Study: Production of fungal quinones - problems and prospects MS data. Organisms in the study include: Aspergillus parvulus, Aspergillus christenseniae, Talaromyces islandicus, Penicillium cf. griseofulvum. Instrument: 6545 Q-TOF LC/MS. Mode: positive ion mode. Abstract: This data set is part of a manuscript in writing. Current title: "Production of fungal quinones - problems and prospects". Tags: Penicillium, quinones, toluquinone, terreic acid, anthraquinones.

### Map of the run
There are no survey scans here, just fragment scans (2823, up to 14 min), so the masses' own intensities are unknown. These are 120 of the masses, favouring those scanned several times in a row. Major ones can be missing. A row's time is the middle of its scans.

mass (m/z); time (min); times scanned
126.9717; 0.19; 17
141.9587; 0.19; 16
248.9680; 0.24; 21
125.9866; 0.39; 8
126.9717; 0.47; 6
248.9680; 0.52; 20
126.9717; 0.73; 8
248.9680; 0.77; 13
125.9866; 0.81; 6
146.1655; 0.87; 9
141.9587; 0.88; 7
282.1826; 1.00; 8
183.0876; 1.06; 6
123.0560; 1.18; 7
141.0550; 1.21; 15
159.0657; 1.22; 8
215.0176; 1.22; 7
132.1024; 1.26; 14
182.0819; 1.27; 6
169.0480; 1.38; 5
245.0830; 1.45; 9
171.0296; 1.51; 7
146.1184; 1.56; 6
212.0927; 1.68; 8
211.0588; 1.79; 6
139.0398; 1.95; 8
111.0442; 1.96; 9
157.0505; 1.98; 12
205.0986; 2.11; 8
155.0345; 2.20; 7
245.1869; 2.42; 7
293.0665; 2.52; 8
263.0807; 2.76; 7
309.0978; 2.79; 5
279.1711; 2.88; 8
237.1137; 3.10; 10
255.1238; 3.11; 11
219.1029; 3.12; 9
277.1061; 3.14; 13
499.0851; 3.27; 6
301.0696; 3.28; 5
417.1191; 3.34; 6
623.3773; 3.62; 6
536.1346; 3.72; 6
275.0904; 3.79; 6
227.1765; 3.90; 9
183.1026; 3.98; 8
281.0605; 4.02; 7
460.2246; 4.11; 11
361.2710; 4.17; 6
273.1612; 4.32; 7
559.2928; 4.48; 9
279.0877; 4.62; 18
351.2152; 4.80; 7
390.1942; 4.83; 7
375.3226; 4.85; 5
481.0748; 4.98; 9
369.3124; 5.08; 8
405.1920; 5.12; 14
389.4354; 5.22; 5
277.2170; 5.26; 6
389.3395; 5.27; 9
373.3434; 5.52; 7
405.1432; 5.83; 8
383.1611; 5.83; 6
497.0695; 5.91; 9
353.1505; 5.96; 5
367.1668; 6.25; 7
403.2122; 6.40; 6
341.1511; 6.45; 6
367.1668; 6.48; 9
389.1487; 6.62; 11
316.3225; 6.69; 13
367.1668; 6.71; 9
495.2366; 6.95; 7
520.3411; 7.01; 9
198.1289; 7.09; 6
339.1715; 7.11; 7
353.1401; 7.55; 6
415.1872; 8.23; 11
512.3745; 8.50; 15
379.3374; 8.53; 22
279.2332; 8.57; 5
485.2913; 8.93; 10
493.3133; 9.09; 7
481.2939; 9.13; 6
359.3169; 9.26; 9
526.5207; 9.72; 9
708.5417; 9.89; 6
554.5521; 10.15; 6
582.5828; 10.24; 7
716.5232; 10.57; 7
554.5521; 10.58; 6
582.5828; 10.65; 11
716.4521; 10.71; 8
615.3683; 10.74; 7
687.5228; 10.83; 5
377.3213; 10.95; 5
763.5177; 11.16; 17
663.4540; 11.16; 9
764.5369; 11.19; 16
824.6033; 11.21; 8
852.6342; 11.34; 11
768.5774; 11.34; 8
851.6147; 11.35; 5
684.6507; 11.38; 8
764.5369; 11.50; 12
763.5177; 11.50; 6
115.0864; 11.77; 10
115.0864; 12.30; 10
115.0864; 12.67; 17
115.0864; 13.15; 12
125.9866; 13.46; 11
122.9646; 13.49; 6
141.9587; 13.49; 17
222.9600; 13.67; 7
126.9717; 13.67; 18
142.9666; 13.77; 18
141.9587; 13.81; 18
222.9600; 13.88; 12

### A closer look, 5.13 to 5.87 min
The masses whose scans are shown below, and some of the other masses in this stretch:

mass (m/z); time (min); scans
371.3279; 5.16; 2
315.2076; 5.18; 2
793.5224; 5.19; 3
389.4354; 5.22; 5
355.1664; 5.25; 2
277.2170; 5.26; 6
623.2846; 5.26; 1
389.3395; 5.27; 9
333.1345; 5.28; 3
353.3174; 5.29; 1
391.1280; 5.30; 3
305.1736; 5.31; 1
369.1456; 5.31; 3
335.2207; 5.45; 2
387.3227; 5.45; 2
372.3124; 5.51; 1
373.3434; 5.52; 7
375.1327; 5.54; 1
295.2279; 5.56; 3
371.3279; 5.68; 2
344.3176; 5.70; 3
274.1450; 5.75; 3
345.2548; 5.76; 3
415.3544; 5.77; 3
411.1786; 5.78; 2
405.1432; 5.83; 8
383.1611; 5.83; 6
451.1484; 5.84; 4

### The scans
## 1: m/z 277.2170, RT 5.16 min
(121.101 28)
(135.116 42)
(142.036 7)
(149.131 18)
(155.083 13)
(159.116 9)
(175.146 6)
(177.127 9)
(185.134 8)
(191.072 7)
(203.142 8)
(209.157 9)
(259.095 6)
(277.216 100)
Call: Ion formula C18H29O2+; adduct and structure open.
Fragment ions:
  277.216 precursor
  203.142 C14H19O+
  177.127 C12H17O+
  175.146 C13H19+
  159.116 C12H15+
  149.131 C11H17+
  135.116 C10H15+
  121.101 C9H13+

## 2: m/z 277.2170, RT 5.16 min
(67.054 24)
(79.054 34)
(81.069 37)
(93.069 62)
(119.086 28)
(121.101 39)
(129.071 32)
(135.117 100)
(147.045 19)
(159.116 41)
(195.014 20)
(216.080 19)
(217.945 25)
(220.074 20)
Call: Ion formula C18H29O2+; adduct and structure open. Likely class: Fatty Acyls.
Fragment ions:
  159.116 C12H15+
  135.117 C10H15+
  121.101 C9H13+
  119.086 C9H11+
  93.069 C7H9+
  81.069 C6H9+
  79.054 C6H7+
  67.054 C5H7+

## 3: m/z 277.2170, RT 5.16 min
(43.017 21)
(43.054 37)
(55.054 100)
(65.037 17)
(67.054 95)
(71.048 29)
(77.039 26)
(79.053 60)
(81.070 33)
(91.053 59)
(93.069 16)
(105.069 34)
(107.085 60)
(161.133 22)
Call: Ion formula C18H29O2+; adduct and structure open.
Fragment ions:
  161.133 C12H17+
  107.085 C8H11+
  105.069 C8H9+
  93.069 C7H9+
  91.053 C7H7+
  81.070 C6H9+
  79.053 C6H7+
  77.039 C6H5+
  71.048 C4H7O+
  67.054 C5H7+
  55.054 C4H7+
  43.054 C3H7+
  43.017 C2H3O+

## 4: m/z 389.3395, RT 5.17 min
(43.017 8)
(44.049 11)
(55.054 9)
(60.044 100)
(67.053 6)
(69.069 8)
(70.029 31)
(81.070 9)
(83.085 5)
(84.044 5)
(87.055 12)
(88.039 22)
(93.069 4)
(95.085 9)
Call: Ion C21H45N2O4+, likely [M+H]+ of C21H44N2O4; structure open.
Fragment ions:
  95.085 C7H11+
  88.039 C3H6NO2+
  87.055 C3H7N2O+
  84.044 C4H6NO+
  83.085 C6H11+
  81.070 C6H9+
  70.029 C3H4NO+
  69.069 C5H9+
  67.053 C5H7+
  60.044 C2H6NO+
  55.054 C4H7+
  44.049 C2H6N+
  43.017 C2H3O+

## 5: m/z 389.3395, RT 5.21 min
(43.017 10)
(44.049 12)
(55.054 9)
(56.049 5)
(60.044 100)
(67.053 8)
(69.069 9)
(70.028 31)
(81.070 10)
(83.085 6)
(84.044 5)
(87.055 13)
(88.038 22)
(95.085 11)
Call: Ion C21H45N2O4+, likely [M+H]+ of C21H44N2O4; structure open.
Fragment ions:
  95.085 C7H11+
  88.038 C3H6NO2+
  87.055 C3H7N2O+
  84.044 C4H6NO+
  83.085 C6H11+
  81.070 C6H9+
  70.028 C3H4NO+
  69.069 C5H9+
  67.053 C5H7+
  60.044 C2H6NO+
  56.049 C3H6N+
  55.054 C4H7+
  44.049 C2H6N+
  43.017 C2H3O+

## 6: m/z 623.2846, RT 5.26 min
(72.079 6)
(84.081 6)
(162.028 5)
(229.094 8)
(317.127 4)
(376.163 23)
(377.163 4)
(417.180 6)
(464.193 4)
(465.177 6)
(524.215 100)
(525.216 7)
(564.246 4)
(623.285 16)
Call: Low-mass fragments fit 84.081 C5H10N+, 72.079 C4H10N+. Formula: undetermined. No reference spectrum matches.

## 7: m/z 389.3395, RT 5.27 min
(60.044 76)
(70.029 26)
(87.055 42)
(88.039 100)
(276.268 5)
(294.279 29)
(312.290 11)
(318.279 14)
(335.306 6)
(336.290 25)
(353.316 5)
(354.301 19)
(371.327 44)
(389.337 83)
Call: Ion C21H45N2O4+, likely [M+H]+ of C21H44N2O4; structure open.
Fragment ions:
  389.337 precursor
  371.327 C21H43N2O3+
  354.301 C21H40NO3+
  353.316 C21H41N2O2+
  336.290 C21H38NO2+
  335.306 C21H39N2O+
  318.279 C21H36NO+
  312.290 C19H38NO2+
  294.279 C19H36NO+
  276.268 C19H34N+
  88.039 C3H6NO2+
  87.055 C3H7N2O+
  70.029 C3H4NO+
  60.044 C2H6NO+

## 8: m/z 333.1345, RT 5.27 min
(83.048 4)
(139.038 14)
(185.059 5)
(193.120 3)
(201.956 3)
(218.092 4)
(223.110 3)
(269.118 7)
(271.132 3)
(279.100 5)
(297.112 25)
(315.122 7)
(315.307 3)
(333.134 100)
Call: Ion C18H21O6+, likely [M+H]+ of C18H20O6; structure open.
Fragment ions:
  333.134 precursor
  315.122 C18H19O5+
  297.112 C18H17O4+
  279.100 C18H15O3+
  271.132 C17H19O3+
  269.118 C17H17O3+
  223.110 C16H15O+
  193.120 C12H17O2+
  185.059 C12H9O2+
  139.038 C7H7O3+
  83.048 C5H7O+

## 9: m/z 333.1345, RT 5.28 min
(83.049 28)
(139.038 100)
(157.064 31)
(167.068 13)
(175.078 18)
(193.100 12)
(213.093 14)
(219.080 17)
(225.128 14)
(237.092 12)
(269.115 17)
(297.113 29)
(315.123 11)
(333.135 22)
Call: Ion formula probably C18H21O6+.
Fragment ions:
  333.135 precursor
  315.123 C18H19O5+
  297.113 C18H17O4+
  269.115 C17H17O3+
  237.092 C16H13O2+
  225.128 C16H17O+
  219.080 C16H11O+
  193.100 C15H13+
  167.068 C9H11O3+
  157.064 C11H9O+
  139.038 C7H7O3+
  83.049 C5H7O+
Ranked candidates for C18H20O6 [M+H]+:
  CCCOC1Cc2c(O)cc(O)cc2OC1c1ccc(O)c(O)c1, p=0.14
  not listed, p=0.86

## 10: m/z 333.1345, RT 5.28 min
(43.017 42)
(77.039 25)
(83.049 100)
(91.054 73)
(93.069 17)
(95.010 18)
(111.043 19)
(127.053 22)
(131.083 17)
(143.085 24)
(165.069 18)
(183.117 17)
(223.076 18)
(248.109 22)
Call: Ion C18H21O6+, likely [M+H]+ of C18H20O6; structure open. A better scan would help confirm this.
Fragment ions:
  223.076 C15H11O2+
  183.117 C14H15+
  165.069 C13H9+
  143.085 C11H11+
  127.053 C10H7+
  111.043 C6H7O2+
  93.069 C7H9+
  91.054 C7H7+
  83.049 C5H7O+
  77.039 C6H5+
  43.017 C2H3O+

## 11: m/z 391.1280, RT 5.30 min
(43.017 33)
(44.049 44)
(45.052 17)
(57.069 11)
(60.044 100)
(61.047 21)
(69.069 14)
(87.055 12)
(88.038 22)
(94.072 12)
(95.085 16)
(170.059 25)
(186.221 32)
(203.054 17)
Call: Ion C20H20N2NaO5+, likely [M+Na]+ of C20H20N2O5; structure open. This ion alone may not settle the call.
Fragment ions:
  170.059 C11H8NO+
  95.085 C7H11+
  88.038 C3H6NO2+
  87.055 C3H7N2O+
  69.069 C5H9+
  60.044 C2H6NO+
  57.069 C4H9+
  44.049 C2H6N+
  43.017 C2H3O+

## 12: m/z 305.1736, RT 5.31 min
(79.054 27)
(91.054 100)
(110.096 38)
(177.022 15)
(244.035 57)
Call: Low-mass fragments fit 110.096 C7H12N+, 91.054 C7H7+. Often a marker: 91.054 (benzyl or tropylium); isomers are possible. Formula: undetermined. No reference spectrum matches.

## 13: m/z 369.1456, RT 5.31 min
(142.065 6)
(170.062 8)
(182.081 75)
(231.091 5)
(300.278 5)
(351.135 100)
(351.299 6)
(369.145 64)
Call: Comes out with scan 11, and together they fit one molecule, C20H20N2O5, as [M+Na]+ there and [M+H]+ here. The ion is then C20H21N2O5+.
Fragment ions:
  369.145 precursor
  351.135 C20H19N2O4+
  231.091 C16H11N2+
  182.081 C9H12NO3+
  142.065 C10H8N+

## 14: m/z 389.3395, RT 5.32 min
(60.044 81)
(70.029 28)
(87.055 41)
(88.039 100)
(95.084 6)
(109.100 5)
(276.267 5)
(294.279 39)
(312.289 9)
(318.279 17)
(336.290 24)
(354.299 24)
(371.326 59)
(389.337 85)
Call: Ion C21H45N2O4+, likely [M+H]+ of C21H44N2O4; structure open.
Fragment ions:
  389.337 precursor
  371.326 C21H43N2O3+
  354.299 C21H40NO3+
  336.290 C21H38NO2+
  318.279 C21H36NO+
  312.289 C19H38NO2+
  294.279 C19H36NO+
  276.267 C19H34N+
  109.100 C8H13+
  95.084 C7H11+
  88.039 C3H6NO2+
  87.055 C3H7N2O+
  70.029 C3H4NO+
  60.044 C2H6NO+

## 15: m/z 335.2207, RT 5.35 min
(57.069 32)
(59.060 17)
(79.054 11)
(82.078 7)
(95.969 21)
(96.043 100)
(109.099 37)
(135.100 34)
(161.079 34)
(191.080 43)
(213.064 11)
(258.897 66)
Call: Low-mass fragments fit 135.100 C6H15O3+, 59.060 C2H7N2+, 57.069 C4H9+. Formula: undetermined. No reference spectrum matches.

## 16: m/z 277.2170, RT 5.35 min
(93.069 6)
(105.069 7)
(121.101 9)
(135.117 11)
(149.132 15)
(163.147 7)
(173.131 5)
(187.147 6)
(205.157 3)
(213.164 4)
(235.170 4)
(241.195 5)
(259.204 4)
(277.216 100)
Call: Ion formula C18H29O2+; adduct and structure open.
Fragment ions:
  277.216 precursor
  259.204 C18H27O+
  241.195 C18H25+
  235.170 C15H23O2+
  213.164 C16H21+
  205.157 C14H21O+
  187.147 C14H19+
  173.131 C13H17+
  163.147 C12H19+
  149.132 C11H17+
  135.117 C10H15+
  121.101 C9H13+
  105.069 C8H9+
  93.069 C7H9+

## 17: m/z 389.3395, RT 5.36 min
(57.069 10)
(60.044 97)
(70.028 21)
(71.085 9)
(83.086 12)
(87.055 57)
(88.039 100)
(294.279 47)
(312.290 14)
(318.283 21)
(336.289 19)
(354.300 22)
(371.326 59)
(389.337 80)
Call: Ion C21H45N2O4+, likely [M+H]+ of C21H44N2O4; structure open.
Fragment ions:
  389.337 precursor
  371.326 C21H43N2O3+
  354.300 C21H40NO3+
  336.289 C21H38NO2+
  312.290 C19H38NO2+
  294.279 C19H36NO+
  88.039 C3H6NO2+
  87.055 C3H7N2O+
  83.086 C6H11+
  71.085 C5H11+
  70.028 C3H4NO+
  60.044 C2H6NO+
  57.069 C4H9+

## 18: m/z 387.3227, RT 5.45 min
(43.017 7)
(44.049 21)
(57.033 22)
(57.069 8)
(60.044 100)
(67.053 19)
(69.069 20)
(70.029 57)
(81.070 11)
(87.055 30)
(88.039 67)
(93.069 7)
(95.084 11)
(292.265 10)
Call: Ion formula probably C21H43N2O4+.
Fragment ions:
  95.084 C7H11+
  93.069 C7H9+
  88.039 C3H6NO2+
  87.055 C3H7N2O+
  81.070 C6H9+
  70.029 C3H4NO+
  69.069 C5H9+
  67.053 C5H7+
  60.044 C2H6NO+
  57.069 C4H9+
  57.033 C3H5O+
  44.049 C2H6N+
  43.017 C2H3O+

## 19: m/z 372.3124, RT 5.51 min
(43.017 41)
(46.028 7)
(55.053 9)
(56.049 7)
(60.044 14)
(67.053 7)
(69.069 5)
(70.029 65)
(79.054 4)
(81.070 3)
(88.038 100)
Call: Ion formula C21H42NO4+; adduct and structure open.
Fragment ions:
  88.038 C3H6NO2+
  70.029 C3H4NO+
  69.069 C5H9+
  67.053 C5H7+
  60.044 C2H6NO+
  56.049 C3H6N+
  55.053 C4H7+
  46.028 CH4NO+
  43.017 C2H3O+

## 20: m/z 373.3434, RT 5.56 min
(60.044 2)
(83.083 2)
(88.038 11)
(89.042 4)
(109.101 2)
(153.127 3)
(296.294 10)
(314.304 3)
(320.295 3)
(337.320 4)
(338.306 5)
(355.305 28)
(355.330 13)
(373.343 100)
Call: Ion C21H45N2O3+, likely [M+H]+ of C21H44N2O3; structure open.
Fragment ions:
  373.343 precursor
  355.330 C21H43N2O2+
  338.306 C21H40NO2+
  337.320 C21H41N2O+
  320.295 C21H38NO+
  314.304 C19H40NO2+
  296.294 C19H38NO+
  153.127 C10H17O+
  109.101 C8H13+
  88.038 C3H6NO2+
  60.044 C2H6NO+

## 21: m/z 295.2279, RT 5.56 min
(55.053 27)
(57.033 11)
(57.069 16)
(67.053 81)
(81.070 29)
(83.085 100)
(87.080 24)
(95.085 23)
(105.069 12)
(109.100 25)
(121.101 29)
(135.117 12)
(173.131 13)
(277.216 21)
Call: Ion formula C18H31O3+; adduct and structure open.
Fragment ions:
  277.216 C18H29O2+
  135.117 C10H15+
  121.101 C9H13+
  109.100 C8H13+
  105.069 C8H9+
  95.085 C7H11+
  87.080 C5H11O+
  83.085 C6H11+
  81.070 C6H9+
  67.053 C5H7+
  57.069 C4H9+
  57.033 C3H5O+
  55.053 C4H7+

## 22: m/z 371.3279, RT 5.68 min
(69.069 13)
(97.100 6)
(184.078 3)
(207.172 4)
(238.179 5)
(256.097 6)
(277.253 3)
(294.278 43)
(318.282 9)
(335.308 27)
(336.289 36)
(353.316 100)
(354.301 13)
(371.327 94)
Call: Ion formula C21H43N2O3+; adduct and structure open.
Fragment ions:
  371.327 precursor
  354.301 C21H40NO3+
  353.316 C21H41N2O2+
  336.289 C21H38NO2+
  294.278 C19H36NO+
  97.100 C7H13+
  69.069 C5H9+

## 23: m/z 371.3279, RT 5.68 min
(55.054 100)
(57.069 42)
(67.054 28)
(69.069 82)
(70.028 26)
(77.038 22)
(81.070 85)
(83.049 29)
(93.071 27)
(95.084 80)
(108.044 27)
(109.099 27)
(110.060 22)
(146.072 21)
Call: Ion formula C21H43N2O3+; adduct and structure open. A better scan would help confirm this.
Fragment ions:
  110.060 C6H8NO+
  109.099 C8H13+
  108.044 C6H6NO+
  95.084 C7H11+
  93.071 C7H9+
  83.049 C5H7O+
  81.070 C6H9+
  77.038 C6H5+
  70.028 C3H4NO+
  69.069 C5H9+
  67.054 C5H7+
  57.069 C4H9+
  55.054 C4H7+

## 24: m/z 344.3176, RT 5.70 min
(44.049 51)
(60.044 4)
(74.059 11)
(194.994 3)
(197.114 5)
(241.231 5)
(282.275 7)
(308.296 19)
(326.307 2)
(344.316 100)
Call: Ion C20H42NO3+, likely [M+H]+ of C20H41NO3; structure open.
Fragment ions:
  344.316 precursor
  326.307 C20H40NO2+
  308.296 C20H38NO+
  74.059 C3H8NO+
  60.044 C2H6NO+
  44.049 C2H6N+

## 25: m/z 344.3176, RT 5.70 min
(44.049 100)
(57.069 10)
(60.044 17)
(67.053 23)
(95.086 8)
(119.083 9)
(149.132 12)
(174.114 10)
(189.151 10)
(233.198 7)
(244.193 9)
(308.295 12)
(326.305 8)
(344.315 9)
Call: Ion C20H42NO3+, likely [M+H]+ of C20H41NO3; structure open.
Fragment ions:
  344.315 precursor
  326.305 C20H40NO2+
  308.295 C20H38NO+
  149.132 C11H17+
  95.086 C7H11+
  67.053 C5H7+
  60.044 C2H6NO+
  57.069 C4H9+
  44.049 C2H6N+

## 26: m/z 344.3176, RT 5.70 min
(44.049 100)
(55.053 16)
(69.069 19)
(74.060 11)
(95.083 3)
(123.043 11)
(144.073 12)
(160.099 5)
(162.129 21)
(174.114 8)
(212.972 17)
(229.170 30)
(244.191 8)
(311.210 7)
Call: Ion formula probably C20H42NO3+.
Fragment ions:
  244.191 C13H26NO3+
  74.060 C3H8NO+
  69.069 C5H9+
  55.053 C4H7+
  44.049 C2H6N+

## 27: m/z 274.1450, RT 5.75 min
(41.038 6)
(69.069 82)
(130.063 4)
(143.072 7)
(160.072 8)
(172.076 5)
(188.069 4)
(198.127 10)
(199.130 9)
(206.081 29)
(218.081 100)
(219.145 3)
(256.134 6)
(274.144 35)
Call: Ion C16H20NO3+, likely [M+H]+ of C16H19NO3; structure open. Likely class: Indoles and derivatives.
Fragment ions:
  274.144 precursor
  256.134 C16H18NO2+
  218.081 C12H12NO3+
  206.081 C11H12NO3+
  198.127 C14H16N+
  172.076 C11H10NO+
  69.069 C5H9+
  41.038 C3H5+
Ranked candidates for C16H19NO3 [M+H]+:
  CC(C)=CCc1ccc2c(CC(O)C(=O)O)c[nH]c2c1 (in silico), p=0.11
  not listed, p=0.89

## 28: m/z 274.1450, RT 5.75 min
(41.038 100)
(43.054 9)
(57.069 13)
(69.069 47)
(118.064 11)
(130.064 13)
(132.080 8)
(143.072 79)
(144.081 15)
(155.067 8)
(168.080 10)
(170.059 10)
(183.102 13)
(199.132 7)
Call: [M+H]+ of C16H19NO3, probably Prodolic acid, CCCC1(CC(=O)O)OCCc2c1[nH]c1ccccc21. Likely class: Indoles and derivatives.
Fragment ions:
  183.102 C10H15O3+
  170.059 C11H8NO+
  168.080 C12H10N+
  144.081 C10H10N+
  132.080 C9H10N+
  130.064 C9H8N+ indolylmethyl (quinolinium)
  118.064 C8H8N+
  69.069 C5H9+
  57.069 C4H9+
  43.054 C3H7+
  41.038 C3H5+
Ranked candidates for C16H19NO3 [M+H]+:
  Prodolic acid, CCCC1(CC(=O)O)OCCc2c1[nH]c1ccccc21, p=0.72
  not listed, p=0.28

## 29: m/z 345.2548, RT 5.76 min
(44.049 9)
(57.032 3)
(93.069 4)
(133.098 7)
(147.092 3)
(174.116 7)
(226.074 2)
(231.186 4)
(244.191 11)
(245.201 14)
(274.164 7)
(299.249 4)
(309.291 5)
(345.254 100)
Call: Ion formula C21H33N2O2+; adduct and structure open. A better scan would help confirm this.
Fragment ions:
  345.254 precursor
  299.249 C20H31N2+
  245.201 C16H25N2+
  231.186 C15H23N2+
  147.092 C9H11N2+
  93.069 C7H9+
  57.032 C3H5O+
  44.049 C2H6N+

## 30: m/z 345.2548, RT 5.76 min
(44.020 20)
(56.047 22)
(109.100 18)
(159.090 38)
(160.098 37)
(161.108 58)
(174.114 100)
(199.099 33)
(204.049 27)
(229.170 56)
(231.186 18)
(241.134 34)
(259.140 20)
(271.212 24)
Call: Ion formula probably C21H33N2O2+.
Fragment ions:
  231.186 C15H23N2+
  229.170 C15H21N2+
  161.108 C10H13N2+
  159.090 C10H11N2+
  109.100 C8H13+

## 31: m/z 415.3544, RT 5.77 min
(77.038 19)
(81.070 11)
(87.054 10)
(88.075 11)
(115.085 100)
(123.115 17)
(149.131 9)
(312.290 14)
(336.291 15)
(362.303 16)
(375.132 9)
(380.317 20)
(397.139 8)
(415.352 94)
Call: Ion formula probably C23H47N2O4+.
Fragment ions:
  415.352 precursor
  380.317 C23H42NO3+
  362.303 C23H40NO2+
  336.291 C21H38NO2+
  312.290 C19H38NO2+
  149.131 C11H17+
  123.115 C9H15+
  115.085 C5H11N2O+
  88.075 C4H10NO+
  87.054 C3H7N2O+
  81.070 C6H9+
  77.038 C6H5+

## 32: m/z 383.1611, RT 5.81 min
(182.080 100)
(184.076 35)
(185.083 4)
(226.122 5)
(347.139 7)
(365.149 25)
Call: Formula C21H22N2O5 ([M+H]+), rings plus double bonds: 12. No structure assigned.
Fragment ions:
  365.149 C21H21N2O4+
  347.139 C21H19N2O3+
  226.122 C15H16NO+
  184.076 C12H10NO+
  182.080 C9H12NO3+

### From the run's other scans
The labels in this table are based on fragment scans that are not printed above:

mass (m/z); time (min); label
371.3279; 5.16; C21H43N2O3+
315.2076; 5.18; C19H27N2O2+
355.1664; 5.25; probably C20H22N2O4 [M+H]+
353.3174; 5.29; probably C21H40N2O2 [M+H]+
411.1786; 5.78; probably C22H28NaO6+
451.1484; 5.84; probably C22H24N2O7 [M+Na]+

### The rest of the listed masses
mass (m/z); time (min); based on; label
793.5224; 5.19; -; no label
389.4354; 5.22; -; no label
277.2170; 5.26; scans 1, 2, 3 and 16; C18H29O2+
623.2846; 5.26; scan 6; no label
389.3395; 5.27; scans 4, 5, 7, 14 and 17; probably C21H44N2O4 [M+H]+
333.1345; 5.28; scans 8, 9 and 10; probably C18H20O6 [M+H]+
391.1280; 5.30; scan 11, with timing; probably [M+Na]+ of the molecule that gives 369.1456 (C20H20N2O5)
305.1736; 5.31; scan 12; no label
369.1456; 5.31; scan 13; probably C20H20N2O5 [M+H]+
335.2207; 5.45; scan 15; no label
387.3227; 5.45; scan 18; tentatively C21H43N2O4+
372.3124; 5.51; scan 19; C21H42NO4+
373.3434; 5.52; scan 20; probably C21H44N2O3 [M+H]+
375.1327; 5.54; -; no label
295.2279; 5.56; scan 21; C18H31O3+
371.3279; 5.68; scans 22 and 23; C21H43N2O3+
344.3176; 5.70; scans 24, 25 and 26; probably C20H41NO3 [M+H]+
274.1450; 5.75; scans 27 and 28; likely Prodolic acid, C16H19NO3 [M+H]+
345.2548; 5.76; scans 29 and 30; probably C21H33N2O2+
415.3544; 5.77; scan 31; tentatively C23H47N2O4+
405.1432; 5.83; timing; probably [M+Na]+ of the molecule that gives 383.1611 (C21H22N2O5)
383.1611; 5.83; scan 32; probably C21H22N2O5 [M+H]+

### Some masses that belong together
- At 5.31 min, 2 masses probably come from one molecule, C20H20N2O5: 369.1456 [M+H]+ and 391.1280 [M+Na]+.
- At 5.83 min, 2 masses probably come from one molecule, C21H22N2O5: 383.1611 [M+H]+ and 405.1432 [M+Na]+.